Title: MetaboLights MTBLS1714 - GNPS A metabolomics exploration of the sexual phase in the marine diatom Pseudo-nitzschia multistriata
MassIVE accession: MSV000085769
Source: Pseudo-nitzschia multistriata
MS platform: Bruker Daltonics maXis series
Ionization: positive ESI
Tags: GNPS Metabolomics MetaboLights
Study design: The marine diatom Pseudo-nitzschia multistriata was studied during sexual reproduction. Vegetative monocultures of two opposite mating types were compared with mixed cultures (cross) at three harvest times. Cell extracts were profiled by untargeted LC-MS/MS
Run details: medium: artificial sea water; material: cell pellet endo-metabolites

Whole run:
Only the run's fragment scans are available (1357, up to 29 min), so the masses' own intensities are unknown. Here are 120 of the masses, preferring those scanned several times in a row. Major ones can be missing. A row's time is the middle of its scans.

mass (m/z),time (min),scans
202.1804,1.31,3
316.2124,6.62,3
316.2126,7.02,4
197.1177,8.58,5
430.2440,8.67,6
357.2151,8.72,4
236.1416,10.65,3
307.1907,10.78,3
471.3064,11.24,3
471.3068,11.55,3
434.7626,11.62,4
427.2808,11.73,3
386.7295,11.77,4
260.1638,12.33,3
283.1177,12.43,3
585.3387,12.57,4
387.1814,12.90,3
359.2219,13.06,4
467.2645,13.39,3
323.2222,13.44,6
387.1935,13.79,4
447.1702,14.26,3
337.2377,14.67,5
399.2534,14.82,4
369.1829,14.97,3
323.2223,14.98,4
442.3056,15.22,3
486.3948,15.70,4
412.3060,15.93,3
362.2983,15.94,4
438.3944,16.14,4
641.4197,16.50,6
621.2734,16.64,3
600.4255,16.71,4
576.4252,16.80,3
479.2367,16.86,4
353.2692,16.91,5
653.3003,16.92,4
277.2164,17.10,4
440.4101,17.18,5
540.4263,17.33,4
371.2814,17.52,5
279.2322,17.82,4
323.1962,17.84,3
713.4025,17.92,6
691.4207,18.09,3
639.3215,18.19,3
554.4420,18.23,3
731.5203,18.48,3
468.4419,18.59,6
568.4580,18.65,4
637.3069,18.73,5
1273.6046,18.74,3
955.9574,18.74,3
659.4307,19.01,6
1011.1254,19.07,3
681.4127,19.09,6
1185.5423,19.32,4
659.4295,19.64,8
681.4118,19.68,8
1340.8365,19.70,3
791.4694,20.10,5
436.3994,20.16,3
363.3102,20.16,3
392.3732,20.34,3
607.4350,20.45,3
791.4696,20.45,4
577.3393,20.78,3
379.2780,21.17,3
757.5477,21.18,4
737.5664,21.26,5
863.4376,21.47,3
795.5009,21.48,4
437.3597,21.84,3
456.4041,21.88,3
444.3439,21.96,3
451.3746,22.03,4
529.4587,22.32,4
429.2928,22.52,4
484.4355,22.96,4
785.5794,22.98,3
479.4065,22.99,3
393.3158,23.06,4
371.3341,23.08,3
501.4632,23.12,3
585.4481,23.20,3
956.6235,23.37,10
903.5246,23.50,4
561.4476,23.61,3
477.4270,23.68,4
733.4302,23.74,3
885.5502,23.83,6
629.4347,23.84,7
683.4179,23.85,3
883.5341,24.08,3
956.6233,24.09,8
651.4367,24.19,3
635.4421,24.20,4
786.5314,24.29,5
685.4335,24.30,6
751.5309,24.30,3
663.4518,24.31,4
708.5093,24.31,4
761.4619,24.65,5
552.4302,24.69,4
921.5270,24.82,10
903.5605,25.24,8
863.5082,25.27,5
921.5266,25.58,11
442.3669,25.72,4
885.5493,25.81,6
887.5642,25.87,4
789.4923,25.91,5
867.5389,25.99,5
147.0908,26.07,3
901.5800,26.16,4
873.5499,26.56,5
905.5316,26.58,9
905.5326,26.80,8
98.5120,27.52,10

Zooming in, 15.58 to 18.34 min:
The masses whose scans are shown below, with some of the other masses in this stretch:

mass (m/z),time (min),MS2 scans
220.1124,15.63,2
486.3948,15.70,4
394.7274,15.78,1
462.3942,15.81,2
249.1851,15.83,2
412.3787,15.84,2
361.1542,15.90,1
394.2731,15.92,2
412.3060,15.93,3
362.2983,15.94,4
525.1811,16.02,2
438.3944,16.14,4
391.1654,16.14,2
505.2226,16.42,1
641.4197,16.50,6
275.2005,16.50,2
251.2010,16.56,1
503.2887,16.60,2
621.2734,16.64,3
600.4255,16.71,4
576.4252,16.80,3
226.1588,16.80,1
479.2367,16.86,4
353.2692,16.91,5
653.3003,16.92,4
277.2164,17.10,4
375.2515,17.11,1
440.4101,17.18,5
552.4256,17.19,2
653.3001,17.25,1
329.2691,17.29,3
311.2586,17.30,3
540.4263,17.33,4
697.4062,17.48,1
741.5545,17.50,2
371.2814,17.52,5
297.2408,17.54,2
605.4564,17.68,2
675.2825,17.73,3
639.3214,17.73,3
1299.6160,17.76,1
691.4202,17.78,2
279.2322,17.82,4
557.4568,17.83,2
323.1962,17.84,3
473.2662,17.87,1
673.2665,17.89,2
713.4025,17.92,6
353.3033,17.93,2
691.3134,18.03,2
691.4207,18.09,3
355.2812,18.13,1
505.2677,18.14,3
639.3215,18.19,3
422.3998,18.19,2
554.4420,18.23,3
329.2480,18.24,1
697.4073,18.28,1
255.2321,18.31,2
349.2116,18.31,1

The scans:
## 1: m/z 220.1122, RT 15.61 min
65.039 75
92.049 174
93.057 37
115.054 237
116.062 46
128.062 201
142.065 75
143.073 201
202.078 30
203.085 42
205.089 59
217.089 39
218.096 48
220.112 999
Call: Composition C16H14N+; not identified further. Confidence 1.00. Likely class: Naphthalenes.
Peak formulas, by exact mass: 220.112: C16H14N+ precursor; 205.089: C15H11N+•; 203.085: C16H11+ (NH3 lost); 202.078: C16H10+•; 143.073: C10H9N+•; 142.065: C10H8N+ (C6H6 lost); 128.062: C10H8+•; 116.062: C9H8+•; 115.054: C9H7+; 93.057: C6H7N+•; 92.049: C6H6N+; 65.039: C5H5+

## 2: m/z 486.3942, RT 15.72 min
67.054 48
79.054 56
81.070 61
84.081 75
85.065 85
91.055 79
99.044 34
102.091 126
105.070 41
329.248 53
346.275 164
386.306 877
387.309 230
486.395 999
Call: Ion C31H52NO3+, likely [M+H]+ of C31H51NO3; structure open. Confidence 0.73.
Peak formulas, by exact mass: 486.395: C31H52NO3+ precursor; 386.306: C25H40NO2+; 346.275: C22H36NO2+; 329.248: C22H33O2+; 105.070: C8H9+; 102.091: C5H12NO+; 91.055: C7H7+; 85.065: C5H9O+; 84.081: C5H10N+; 81.070: C6H9+; 79.054: C6H7+; 67.054: C5H7+
Structure candidates for C31H51NO3 [M+H]+, most likely first: CCC=CCC=CCC=CCC=CCC=CCCCC(=O)OCCN1C(C)(C)CC(O)CC1(C)C (in silico) (0.19); other (0.81)

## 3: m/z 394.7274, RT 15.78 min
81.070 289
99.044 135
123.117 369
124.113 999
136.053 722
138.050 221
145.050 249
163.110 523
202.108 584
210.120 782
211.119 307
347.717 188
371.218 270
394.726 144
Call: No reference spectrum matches. No confident formula. Small ions: 124.113 C8H14N+, 123.117 C9H15+, 81.070 C6H9+.

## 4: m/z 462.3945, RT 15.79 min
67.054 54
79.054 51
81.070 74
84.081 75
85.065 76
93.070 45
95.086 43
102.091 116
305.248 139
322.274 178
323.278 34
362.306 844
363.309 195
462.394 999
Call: Tentative composition C29H52NO3+. Confidence 0.74.
Peak formulas, by exact mass: 462.394: C29H52NO3+ precursor; 362.306: C23H40NO2+; 322.274: C20H36NO2+; 305.248: C20H33O2+; 102.091: C5H12NO+; 95.086: C7H11+; 93.070: C7H9+; 85.065: C5H9O+; 84.081: C5H10N+; 81.070: C6H9+; 79.054: C6H7+; 67.054: C5H7+
Structure candidates for C29H51NO3 [M+H]+, most likely first: CCC=CCC=CCC=CCCCCCCCC(=O)OCCN1C(C)(C)CC(O)CC1(C)C (in silico) (0.16); other (0.84)

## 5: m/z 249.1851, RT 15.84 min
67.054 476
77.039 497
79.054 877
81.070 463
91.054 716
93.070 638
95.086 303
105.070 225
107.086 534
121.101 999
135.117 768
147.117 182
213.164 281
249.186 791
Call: Composition C16H25O2+; not identified further. Confidence 1.00.
Peak formulas, by exact mass: 249.186: C16H25O2+ precursor; 213.164: C16H21+ (2 H2O lost); 147.117: C11H15+; 135.117: C10H15+; 121.101: C9H13+; 107.086: C8H11+; 105.070: C8H9+; 95.086: C7H11+; 93.070: C7H9+; 91.054: C7H7+; 81.070: C6H9+; 79.054: C6H7+; 77.039: C6H5+; 67.054: C5H7+

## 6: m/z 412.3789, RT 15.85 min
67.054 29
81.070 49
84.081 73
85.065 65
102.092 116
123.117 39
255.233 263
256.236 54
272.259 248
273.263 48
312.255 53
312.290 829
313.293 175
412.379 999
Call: Ion C25H50NO3+, likely [M+H]+ of C25H49NO3; structure open. Confidence 0.88. Likely class: Fatty Acyls.
Peak formulas, by exact mass: 412.379: C25H50NO3+ precursor; 312.290: C19H38NO2+; 312.255: C18H34NO3+; 272.259: C16H34NO2+; 255.233: C16H31O2+; 123.117: C9H15+; 102.092: C5H12NO+; 85.065: C5H9O+; 84.081: C5H10N+; 81.070: C6H9+
Structure candidates for C25H49NO3 [M+H]+, most likely first: CCCCCCCCCCCCCC(=O)OCCN1C(C)(C)CC(O)CC1(C)C (in silico) (0.18); other (0.82)

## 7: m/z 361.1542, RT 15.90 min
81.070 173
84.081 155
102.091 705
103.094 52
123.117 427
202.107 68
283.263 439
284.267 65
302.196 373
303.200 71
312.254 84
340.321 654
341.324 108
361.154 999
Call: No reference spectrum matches. No confident formula. Small ions: 123.117 C9H15+, 84.081 C5H10N+, 81.070 C6H9+.

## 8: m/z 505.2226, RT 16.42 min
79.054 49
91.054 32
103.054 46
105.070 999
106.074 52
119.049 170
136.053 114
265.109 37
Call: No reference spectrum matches. Ranked ion formulas (unconfirmed): C18H37N2O14+ 0.11. Small ions: 105.070 C8H9+.

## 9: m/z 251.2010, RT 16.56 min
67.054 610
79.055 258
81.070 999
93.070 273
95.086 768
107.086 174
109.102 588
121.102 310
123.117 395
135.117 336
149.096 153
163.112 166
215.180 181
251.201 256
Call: Composition C16H27O2+; not identified further. Confidence 1.00. Likely class: Fatty Acyls.
Peak formulas, by exact mass: 251.201: C16H27O2+ precursor; 215.180: C16H23+ (2 H2O lost); 163.112: C11H15O+ (C5H12O lost); 149.096: C10H13O+; 135.117: C10H15+; 123.117: C9H15+; 121.102: C9H13+; 109.102: C8H13+; 107.086: C8H11+; 95.086: C7H11+; 93.070: C7H9+; 81.070: C6H9+; 79.055: C6H7+; 67.054: C5H7+

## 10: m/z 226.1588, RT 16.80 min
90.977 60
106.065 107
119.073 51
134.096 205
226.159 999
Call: Composition C16H20N+; not identified further. Confidence 1.00. Likely class: Benzene and substituted derivatives.
Peak formulas, by exact mass: 226.159: C16H20N+ precursor; 134.096: C9H12N+ (C7H8 lost); 119.073: C8H9N+•; 106.065: C7H8N+

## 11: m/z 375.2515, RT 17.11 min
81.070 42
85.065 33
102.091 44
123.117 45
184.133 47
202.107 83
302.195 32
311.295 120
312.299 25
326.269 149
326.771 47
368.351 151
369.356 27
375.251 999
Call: Composition C21H36NaO4+; not identified further. Another ion of the same compound would help confirm this.

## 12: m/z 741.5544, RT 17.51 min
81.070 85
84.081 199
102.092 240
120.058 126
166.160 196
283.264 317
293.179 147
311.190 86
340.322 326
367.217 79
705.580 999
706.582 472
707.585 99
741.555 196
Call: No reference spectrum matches. No confident formula. Losses from the precursor: HCl to 705.580. Small ions: 166.160 C11H20N+, 84.081 C5H10N+, 81.070 C6H9+.

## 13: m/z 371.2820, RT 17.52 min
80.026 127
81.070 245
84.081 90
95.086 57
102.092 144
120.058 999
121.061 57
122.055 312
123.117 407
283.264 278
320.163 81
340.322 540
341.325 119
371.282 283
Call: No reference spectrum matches. No confident formula. Small ions: 123.117 C9H15+, 95.086 C7H11+, 84.081 C5H10N+, 81.070 C6H9+.

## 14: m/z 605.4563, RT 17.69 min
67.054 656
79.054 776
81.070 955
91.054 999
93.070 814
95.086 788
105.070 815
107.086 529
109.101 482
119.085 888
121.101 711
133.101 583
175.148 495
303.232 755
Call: Tentative composition C40H61O4+. Confidence 0.79.
Peak formulas, by exact mass: 303.232: C20H31O2+; 175.148: C13H19+; 133.101: C10H13+; 121.101: C9H13+; 119.085: C9H11+; 109.101: C8H13+; 107.086: C8H11+; 105.070: C8H9+; 95.086: C7H11+; 93.070: C7H9+; 91.054: C7H7+; 81.070: C6H9+; 79.054: C6H7+; 67.054: C5H7+

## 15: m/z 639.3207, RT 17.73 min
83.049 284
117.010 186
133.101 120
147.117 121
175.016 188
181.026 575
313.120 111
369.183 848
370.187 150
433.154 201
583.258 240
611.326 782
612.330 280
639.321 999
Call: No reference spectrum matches. No confident formula. Losses from the precursor: CO to 611.326, C4H8 to 583.258. Small ions: 147.117 C11H15+, 133.101 C10H13+.

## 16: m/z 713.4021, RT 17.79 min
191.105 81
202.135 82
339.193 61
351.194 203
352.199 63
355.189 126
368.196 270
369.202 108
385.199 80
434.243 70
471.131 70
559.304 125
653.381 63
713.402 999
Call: Tentative composition C42H58NaO8+. Confidence 0.88.
Peak formulas, by exact mass: 713.402: C42H58NaO8+ precursor; 653.381: C40H54NaO6+ (C2H4O2 lost); 385.199: C21H30NaO5+; 368.196: C21H29NaO4+•; 351.194: C21H28NaO3+; 339.193: C20H28NaO3+; 202.135: C14H18O+•; 191.105: C10H16NaO2+

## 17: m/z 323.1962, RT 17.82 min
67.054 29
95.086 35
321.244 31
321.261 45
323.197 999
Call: Tentative composition C17H27N2O4+.

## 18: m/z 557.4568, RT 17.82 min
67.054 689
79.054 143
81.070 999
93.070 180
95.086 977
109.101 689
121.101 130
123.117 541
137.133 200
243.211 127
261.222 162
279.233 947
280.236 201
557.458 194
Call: Composition C36H61O4+; not identified further. Confidence 1.00. Likely class: Fatty Acyls.
Peak formulas, by exact mass: 557.458: C36H61O4+ precursor; 279.233: C18H31O2+; 261.222: C18H29O+; 243.211: C18H27+; 137.133: C10H17+; 123.117: C9H15+; 121.101: C9H13+; 109.101: C8H13+; 95.086: C7H11+; 93.070: C7H9+; 81.070: C6H9+; 79.054: C6H7+; 67.054: C5H7+

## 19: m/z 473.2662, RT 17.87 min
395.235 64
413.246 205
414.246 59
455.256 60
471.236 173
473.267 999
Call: Ion C29H38NaO4+, likely [M+Na]+ of C29H38O4; structure open. Confidence 0.92.
Peak formulas, by exact mass: 473.267: C29H38NaO4+ precursor; 455.256: C29H36NaO3+ (H2O lost); 413.246: C27H34NaO2+ (C2H4O2 lost)

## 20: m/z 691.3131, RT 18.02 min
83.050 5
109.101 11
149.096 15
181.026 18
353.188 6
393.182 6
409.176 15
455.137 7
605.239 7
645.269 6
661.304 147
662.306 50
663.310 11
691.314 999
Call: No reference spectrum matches. No confident formula. Losses from the precursor: CH2O to 661.304. Small ions: 109.101 C8H13+.

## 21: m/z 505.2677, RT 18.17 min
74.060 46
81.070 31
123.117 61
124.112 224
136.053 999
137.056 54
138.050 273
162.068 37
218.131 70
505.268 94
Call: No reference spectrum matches. No confident formula. Small ions: 124.112 C8H14N+, 123.117 C9H15+.

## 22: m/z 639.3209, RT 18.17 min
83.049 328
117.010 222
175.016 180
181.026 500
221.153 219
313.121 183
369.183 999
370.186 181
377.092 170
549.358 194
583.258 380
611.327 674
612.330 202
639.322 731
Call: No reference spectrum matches. No confident formula. Losses from the precursor: CO to 611.327, C4H8 to 583.258.

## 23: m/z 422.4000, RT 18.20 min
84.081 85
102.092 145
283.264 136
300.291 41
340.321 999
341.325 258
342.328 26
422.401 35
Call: Composition C27H52NO2+; not identified further. Confidence 0.96.
Peak formulas, by exact mass: 422.401: C27H52NO2+ precursor; 340.321: C21H42NO2+ (C6H10 lost); 300.291: C18H38NO2+; 283.264: C18H35O2+; 102.092: C5H12NO+; 84.081: C5H10N+

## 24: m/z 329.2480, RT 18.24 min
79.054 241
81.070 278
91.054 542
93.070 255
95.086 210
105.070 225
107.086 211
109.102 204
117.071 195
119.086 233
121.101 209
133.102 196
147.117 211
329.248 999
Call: Composition C22H33O2+; not identified further. Confidence 1.00. Likely class: Fatty Acyls.
Peak formulas, by exact mass: 329.248: C22H33O2+ precursor; 147.117: C11H15+; 133.102: C10H13+; 121.101: C9H13+; 119.086: C9H11+; 117.071: C9H9+; 109.102: C8H13+; 107.086: C8H11+; 105.070: C8H9+; 95.086: C7H11+; 93.070: C7H9+; 91.054: C7H7+; 81.070: C6H9+; 79.054: C6H7+

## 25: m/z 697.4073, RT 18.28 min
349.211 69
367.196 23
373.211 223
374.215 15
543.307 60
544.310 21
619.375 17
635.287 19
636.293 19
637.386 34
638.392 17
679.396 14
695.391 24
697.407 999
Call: Composition C42H58NaO7+; not identified further. A better scan would help confirm this.

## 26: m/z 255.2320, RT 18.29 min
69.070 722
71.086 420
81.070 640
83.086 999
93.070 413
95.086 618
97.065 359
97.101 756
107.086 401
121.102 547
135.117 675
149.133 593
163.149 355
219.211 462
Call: Composition C16H31O2+; not identified further. Confidence 1.00. Likely class: Fatty Acyls.
Peak formulas, by exact mass: 219.211: C16H27+ (2 H2O lost); 135.117: C10H15+; 121.102: C9H13+; 107.086: C8H11+; 97.101: C7H13+; 97.065: C6H9O+; 95.086: C7H11+; 93.070: C7H9+; 83.086: C6H11+; 81.070: C6H9+; 71.086: C5H11+; 69.070: C5H9+

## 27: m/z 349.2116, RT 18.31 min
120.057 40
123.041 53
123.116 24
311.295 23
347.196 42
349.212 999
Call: Tentative composition C19H29N2O4+.

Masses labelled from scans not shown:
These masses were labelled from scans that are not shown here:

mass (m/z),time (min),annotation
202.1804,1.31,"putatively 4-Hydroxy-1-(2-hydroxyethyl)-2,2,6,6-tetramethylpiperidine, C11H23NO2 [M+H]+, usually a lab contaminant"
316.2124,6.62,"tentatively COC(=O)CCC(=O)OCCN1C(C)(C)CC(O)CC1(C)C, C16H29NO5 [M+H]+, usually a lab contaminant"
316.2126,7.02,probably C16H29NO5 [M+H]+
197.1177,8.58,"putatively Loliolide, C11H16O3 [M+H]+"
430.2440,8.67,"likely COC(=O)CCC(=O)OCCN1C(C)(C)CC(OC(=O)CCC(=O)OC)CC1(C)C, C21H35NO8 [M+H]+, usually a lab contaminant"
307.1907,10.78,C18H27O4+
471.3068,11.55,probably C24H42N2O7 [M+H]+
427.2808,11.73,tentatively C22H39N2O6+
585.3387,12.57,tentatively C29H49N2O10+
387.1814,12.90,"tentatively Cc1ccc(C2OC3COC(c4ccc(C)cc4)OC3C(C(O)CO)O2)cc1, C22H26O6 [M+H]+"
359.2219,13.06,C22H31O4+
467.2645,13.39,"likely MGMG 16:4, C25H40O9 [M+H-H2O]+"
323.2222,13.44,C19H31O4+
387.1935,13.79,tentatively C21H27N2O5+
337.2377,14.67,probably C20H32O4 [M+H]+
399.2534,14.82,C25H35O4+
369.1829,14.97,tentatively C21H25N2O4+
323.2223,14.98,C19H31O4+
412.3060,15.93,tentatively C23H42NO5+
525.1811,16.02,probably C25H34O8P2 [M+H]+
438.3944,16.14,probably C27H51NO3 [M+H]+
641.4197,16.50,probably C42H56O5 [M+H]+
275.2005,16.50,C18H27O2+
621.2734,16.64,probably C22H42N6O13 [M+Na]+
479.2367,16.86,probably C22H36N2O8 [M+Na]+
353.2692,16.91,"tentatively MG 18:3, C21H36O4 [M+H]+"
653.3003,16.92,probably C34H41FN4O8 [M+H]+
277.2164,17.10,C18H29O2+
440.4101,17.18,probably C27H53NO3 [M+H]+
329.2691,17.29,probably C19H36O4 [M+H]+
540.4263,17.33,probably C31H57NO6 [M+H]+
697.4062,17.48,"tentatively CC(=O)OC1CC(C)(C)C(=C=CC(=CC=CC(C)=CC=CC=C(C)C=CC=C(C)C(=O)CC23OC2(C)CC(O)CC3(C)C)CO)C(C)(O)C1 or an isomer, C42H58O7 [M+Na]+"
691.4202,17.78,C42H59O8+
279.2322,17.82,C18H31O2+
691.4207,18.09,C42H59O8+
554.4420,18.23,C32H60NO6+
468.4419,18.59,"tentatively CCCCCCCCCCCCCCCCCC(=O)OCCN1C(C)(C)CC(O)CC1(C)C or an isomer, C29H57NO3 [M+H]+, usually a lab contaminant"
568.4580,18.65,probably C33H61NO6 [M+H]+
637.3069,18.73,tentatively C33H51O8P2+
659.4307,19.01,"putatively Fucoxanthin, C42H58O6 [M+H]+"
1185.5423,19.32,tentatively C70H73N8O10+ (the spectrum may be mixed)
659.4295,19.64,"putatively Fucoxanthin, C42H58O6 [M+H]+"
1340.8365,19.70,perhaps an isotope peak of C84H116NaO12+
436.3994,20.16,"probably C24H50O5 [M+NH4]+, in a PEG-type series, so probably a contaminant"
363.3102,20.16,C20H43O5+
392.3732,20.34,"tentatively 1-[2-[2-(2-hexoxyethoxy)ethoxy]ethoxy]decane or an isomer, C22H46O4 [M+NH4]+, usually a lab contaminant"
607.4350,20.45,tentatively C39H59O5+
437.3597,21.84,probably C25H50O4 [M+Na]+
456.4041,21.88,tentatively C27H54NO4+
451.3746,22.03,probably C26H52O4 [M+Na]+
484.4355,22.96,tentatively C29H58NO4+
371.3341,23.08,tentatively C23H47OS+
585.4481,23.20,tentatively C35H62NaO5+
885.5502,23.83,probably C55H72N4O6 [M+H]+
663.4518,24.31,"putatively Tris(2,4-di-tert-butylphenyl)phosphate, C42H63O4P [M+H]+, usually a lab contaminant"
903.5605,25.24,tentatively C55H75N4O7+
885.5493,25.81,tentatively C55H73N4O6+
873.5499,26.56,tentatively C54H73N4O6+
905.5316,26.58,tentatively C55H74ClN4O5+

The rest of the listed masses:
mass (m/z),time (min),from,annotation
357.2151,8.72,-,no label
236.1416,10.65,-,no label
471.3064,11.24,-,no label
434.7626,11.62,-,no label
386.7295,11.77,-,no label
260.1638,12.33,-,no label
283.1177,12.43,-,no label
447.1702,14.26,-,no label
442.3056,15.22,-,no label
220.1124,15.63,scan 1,C16H14N+
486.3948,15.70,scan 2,probably C31H51NO3 [M+H]+
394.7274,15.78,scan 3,no label
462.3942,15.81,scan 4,tentatively C29H52NO3+
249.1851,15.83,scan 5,C16H25O2+
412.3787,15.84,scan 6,probably C25H49NO3 [M+H]+
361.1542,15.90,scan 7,no label
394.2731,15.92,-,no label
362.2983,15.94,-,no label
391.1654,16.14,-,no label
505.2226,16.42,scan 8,no label
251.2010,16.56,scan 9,C16H27O2+
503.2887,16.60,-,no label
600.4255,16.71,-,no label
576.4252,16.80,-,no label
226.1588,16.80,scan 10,C16H20N+
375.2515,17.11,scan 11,probably C21H36NaO4+
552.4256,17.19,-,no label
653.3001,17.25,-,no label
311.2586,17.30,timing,probably [M+H-H2O]+ of the molecule that gives 329.2691 (C19H36O4)
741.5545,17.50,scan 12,no label
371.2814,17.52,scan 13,no label
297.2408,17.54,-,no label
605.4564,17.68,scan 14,tentatively C40H61O4+
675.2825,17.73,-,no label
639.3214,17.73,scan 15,no label
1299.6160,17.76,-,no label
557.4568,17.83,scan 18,C36H61O4+
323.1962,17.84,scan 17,tentatively C17H27N2O4+
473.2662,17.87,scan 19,probably C29H38O4 [M+Na]+
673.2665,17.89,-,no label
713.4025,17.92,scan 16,tentatively C42H58NaO8+
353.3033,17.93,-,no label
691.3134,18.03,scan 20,no label
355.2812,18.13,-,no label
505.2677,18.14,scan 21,no label
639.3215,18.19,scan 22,no label
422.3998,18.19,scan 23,C27H52NO2+
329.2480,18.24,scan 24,C22H33O2+
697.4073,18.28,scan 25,probably C42H58NaO7+
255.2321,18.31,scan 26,C16H31O2+
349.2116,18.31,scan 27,tentatively C19H29N2O4+
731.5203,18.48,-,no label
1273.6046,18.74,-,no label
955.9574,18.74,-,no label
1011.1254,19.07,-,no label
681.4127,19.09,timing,probably [M+Na]+ of the molecule that gives 659.4307 (putatively Fucoxanthin)
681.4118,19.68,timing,probably [M+Na]+ of the molecule that gives 659.4295 (putatively Fucoxanthin)
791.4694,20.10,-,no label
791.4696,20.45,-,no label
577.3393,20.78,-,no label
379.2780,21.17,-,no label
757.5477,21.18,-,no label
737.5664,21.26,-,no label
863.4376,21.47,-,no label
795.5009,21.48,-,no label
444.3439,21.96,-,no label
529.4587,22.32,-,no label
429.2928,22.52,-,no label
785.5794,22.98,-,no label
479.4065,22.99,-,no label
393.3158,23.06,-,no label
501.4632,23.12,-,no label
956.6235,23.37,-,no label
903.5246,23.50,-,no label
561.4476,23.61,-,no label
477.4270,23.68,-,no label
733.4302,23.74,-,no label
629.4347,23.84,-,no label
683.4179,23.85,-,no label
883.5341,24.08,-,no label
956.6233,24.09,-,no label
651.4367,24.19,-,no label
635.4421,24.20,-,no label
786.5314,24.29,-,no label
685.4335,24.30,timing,"probably [M+Na]+ of the molecule that gives 663.4518 (putatively Tris(2,4-di-tert-butylphenyl)phosphate), usually a lab contaminant"
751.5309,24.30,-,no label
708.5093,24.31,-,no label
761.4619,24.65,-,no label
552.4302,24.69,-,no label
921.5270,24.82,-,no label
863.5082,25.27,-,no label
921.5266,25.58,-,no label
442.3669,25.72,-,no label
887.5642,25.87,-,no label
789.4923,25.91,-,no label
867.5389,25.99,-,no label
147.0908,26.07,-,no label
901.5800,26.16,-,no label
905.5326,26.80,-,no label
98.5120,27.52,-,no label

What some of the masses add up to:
- At 17.29 min, 2 masses probably come from one molecule, C19H36O4: 329.2691 [M+H]+ and 311.2586 [M+H-H2O]+.
- At 19.01 min, 2 masses probably come from one molecule, putatively Fucoxanthin (C42H58O6): 659.4307 [M+H]+ and 681.4127 [M+Na]+.
- At 19.64 min, 2 masses probably come from one molecule, putatively Fucoxanthin (C42H58O6): 659.4295 [M+H]+ and 681.4118 [M+Na]+.
- At 24.31 min, 2 masses probably come from one molecule, putatively Tris(2,4-di-tert-butylphenyl)phosphate (C42H63O4P), usually a lab contaminant: 663.4518 [M+H]+ and 685.4335 [M+Na]+.